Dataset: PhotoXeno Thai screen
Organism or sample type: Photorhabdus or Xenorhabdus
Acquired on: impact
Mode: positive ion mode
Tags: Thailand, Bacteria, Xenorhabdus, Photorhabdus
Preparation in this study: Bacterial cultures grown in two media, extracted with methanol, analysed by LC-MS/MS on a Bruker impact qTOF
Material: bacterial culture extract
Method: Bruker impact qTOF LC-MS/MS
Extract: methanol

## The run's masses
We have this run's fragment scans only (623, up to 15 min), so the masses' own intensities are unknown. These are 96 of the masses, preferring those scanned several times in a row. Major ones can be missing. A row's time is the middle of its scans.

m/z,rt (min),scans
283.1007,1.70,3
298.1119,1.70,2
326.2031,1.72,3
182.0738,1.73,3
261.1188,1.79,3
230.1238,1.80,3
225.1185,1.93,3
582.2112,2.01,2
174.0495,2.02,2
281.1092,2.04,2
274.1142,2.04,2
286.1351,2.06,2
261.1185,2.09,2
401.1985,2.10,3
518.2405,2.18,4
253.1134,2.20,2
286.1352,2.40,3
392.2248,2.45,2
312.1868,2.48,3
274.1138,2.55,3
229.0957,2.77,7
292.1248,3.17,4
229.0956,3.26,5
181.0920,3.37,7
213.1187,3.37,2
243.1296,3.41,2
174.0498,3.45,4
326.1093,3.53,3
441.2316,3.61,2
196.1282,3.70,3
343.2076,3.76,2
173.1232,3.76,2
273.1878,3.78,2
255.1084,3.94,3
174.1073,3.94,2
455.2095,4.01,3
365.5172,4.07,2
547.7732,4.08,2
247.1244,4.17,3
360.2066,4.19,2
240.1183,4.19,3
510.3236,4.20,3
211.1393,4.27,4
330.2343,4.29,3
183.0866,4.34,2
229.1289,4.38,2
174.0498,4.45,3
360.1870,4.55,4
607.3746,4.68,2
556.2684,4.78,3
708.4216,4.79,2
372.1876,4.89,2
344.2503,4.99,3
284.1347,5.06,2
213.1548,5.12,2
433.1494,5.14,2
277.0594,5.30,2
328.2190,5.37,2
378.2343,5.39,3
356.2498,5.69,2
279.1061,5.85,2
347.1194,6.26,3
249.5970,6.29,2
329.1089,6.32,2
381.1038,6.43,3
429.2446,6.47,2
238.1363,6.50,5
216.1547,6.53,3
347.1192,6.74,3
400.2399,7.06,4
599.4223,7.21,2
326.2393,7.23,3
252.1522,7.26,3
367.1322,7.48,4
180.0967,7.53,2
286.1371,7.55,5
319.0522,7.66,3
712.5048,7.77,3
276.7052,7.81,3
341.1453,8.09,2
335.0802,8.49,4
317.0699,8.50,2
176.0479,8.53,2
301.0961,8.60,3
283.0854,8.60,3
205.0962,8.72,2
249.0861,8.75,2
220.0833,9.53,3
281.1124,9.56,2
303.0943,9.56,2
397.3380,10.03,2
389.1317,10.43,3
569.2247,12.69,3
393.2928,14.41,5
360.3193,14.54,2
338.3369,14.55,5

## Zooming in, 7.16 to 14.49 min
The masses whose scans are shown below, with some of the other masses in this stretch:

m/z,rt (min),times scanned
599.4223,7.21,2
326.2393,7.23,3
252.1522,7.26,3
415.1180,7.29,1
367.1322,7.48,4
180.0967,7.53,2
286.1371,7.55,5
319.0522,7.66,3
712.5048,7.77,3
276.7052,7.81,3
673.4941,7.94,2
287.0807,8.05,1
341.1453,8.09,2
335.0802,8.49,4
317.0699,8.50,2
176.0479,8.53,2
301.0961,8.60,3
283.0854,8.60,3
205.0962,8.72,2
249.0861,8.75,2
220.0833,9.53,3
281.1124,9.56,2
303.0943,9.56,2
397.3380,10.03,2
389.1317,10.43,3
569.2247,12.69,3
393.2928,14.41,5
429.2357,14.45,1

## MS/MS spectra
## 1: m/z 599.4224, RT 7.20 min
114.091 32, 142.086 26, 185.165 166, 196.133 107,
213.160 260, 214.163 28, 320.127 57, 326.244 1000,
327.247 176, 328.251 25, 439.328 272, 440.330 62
[M+H]+ of C33H54N6O4; a weak lead is Rhabdopeptide I, CNC(C(=O)NC(C(=O)N(C)C(C(=O)N(C)C(C(=O)NCCc1c[nH]c2ccccc12)C(C)C)C(C)C)C(C)C)C(C)C or something close to it. Class: Carboxylic acids and derivatives.
Peak assignments:
185.165 C10H21N2O+
196.133 C11H18NO2+
213.160 C11H21N2O2+
320.127 C20H18NO3+

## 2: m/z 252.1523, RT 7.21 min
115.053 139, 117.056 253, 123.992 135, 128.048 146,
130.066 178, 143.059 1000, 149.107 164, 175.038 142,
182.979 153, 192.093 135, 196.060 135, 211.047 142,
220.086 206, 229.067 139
Unknown.

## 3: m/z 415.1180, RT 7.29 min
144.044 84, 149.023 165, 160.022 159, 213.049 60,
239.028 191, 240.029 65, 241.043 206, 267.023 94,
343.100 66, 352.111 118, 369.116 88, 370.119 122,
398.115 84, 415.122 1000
Neutral losses: CH2O2 to 369.116.

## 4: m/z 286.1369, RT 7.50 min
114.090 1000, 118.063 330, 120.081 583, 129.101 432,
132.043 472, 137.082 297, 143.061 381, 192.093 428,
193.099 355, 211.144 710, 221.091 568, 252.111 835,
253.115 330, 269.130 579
Formula candidates: C12H20N3O5+ 0.14.

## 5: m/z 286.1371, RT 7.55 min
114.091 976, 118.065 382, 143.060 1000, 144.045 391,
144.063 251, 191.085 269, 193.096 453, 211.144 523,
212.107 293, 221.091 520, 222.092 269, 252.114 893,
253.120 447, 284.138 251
Unassigned.

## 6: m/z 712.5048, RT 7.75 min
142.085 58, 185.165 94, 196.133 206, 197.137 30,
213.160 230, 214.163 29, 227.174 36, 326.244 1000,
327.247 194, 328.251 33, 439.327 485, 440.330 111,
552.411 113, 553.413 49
[M+H]+ of C39H65N7O5; a weak lead is Rhabdopeptide J, CNC(C(=O)NC(C(=O)N(C)C(C(=O)N(C)C(C(=O)N(C)C(C(=O)NCCc1c[nH]c2ccccc12)C(C)C)C(C)C)C(C)C)C(C)C)C(C)C or something close to it. Class: Carboxylic acids and derivatives.
Chance of each structure for C39H65N7O5 [M+H]+:
37% Rhabdopeptide J, CNC(C(=O)NC(C(=O)N(C)C(C(=O)N(C)C(C(=O)N(C)C(C(=O)NCCc1c[nH]c2ccccc12)C(C)C)C(C)C)C(C)C)C(C)C)C(C)C
3% CC(C)C(N)C(=O)N(C)C(C(=O)N(C)C(C(=O)N(C)C(C(=O)N(C)C(C(=O)NCCc1c[nH]c2ccccc12)C(C)C)C(C)C)C(C)C)C(C)C (in silico)
60% none of these
Peak assignments:
142.085 C7H12NO2+
185.165 C10H21N2O+
196.133 C11H18NO2+
213.160 C11H21N2O2+

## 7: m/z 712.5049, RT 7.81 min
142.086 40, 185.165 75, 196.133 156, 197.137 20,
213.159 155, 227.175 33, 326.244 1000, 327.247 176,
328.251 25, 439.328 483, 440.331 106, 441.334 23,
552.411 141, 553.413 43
[M+H]+ of C39H65N7O5; a weak lead is Rhabdopeptide J, CNC(C(=O)NC(C(=O)N(C)C(C(=O)N(C)C(C(=O)N(C)C(C(=O)NCCc1c[nH]c2ccccc12)C(C)C)C(C)C)C(C)C)C(C)C)C(C)C or something close to it. Class: Carboxylic acids and derivatives.
Chance of each structure for C39H65N7O5 [M+H]+:
37% Rhabdopeptide J, CNC(C(=O)NC(C(=O)N(C)C(C(=O)N(C)C(C(=O)N(C)C(C(=O)NCCc1c[nH]c2ccccc12)C(C)C)C(C)C)C(C)C)C(C)C)C(C)C
3% CC(C)C(N)C(=O)N(C)C(C(=O)N(C)C(C(=O)N(C)C(C(=O)N(C)C(C(=O)NCCc1c[nH]c2ccccc12)C(C)C)C(C)C)C(C)C)C(C)C (in silico)
60% none of these
Peak assignments:
185.165 C10H21N2O+
196.133 C11H18NO2+
213.159 C11H21N2O2+

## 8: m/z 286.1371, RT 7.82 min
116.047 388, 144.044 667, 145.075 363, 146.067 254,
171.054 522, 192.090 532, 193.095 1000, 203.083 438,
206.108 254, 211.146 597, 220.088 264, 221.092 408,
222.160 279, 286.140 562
Tentative composition C15H21NNaO3+. Another ion of the same compound would help confirm this.
Peak assignments:
144.044 C9H6NO+
286.140 precursor

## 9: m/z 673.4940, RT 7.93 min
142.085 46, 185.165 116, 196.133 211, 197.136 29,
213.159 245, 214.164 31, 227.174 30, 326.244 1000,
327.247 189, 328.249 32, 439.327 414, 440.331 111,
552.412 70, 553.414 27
Likely formula C37H64N6O5 ([M+H]+, ion C37H65N6O5+). Class: Carboxylic acids and derivatives.
Chance of each structure for C37H64N6O5 [M+H]+:
50% CNC(C(=O)NC(C(=O)N(C)C(C(=O)N(C)C(C(=O)N(C)C(C(=O)NCCc1ccccc1)C(C)C)C(C)C)C(C)C)C(C)C)C(C)C
50% none of these
Peak assignments:
142.085 C7H12NO2+
185.165 C10H21N2O+
196.133 C11H18NO2+
213.159 C11H21N2O2+

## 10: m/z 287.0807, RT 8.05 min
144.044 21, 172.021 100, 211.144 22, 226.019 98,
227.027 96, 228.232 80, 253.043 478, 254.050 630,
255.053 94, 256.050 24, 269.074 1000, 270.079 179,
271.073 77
Formula candidates: C9H16N2NaO7+ 0.47; C15H15N2O2S+ 0.09.

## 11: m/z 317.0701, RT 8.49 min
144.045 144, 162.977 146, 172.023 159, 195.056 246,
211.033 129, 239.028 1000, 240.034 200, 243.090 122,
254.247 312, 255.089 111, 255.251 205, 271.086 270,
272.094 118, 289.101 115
Tentative composition C19H13N2OS+. Another ion of the same compound would help confirm this.
Peak assignments:
144.045 C9H6NO+ (loss of C10H7NS)
172.023 C10H6NS+ (loss of C9H7NO)
211.033 C12H7N2S+ (loss of C7H6O)
239.028 C13H7N2OS+ (loss of C6H6)
243.090 C17H11N2+ (loss of C2H2OS)
255.089 C18H11N2+ (loss of CH2OS)
271.086 C18H11N2O+ (loss of CH2S)

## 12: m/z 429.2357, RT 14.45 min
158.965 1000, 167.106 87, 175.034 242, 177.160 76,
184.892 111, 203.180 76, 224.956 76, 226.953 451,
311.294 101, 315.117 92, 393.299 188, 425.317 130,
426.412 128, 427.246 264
Unknown.

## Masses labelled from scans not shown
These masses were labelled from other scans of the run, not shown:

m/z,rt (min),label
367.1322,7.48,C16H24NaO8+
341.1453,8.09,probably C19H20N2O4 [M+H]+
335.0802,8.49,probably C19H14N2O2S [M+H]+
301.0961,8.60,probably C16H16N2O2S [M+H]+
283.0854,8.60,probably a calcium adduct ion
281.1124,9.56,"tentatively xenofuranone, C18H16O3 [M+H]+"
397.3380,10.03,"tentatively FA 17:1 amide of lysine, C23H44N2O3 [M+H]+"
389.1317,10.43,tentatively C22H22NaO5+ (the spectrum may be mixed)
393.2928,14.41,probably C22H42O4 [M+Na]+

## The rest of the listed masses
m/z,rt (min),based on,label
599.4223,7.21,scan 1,"tentatively Rhabdopeptide I or an isomer, C33H54N6O4 [M+H]+"
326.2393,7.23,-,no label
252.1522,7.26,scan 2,no label
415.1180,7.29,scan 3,no label
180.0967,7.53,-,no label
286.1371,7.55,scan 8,tentatively C15H21NNaO3+
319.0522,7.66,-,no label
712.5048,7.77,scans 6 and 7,"tentatively Rhabdopeptide J or an isomer, C39H65N7O5 [M+H]+"
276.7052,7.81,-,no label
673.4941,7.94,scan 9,probably C37H64N6O5 [M+H]+
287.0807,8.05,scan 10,no label
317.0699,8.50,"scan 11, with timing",probably [M+H-H2O]+ of the molecule that gives 335.0802 (C19H14N2O2S)
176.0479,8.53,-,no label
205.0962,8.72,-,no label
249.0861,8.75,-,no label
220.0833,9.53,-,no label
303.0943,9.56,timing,probably [M+Na]+ of the molecule that gives 281.1124 (tentatively xenofuranone)
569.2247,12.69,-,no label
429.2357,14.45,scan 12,no label

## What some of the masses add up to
- At 8.49 min, 2 masses probably come from one molecule, C19H14N2O2S: 335.0802 [M+H]+ and 317.0699 [M+H-H2O]+.
- At 9.56 min, 2 masses probably come from one molecule, tentatively xenofuranone (C18H16O3): 281.1124 [M+H]+ and 303.0943 [M+Na]+.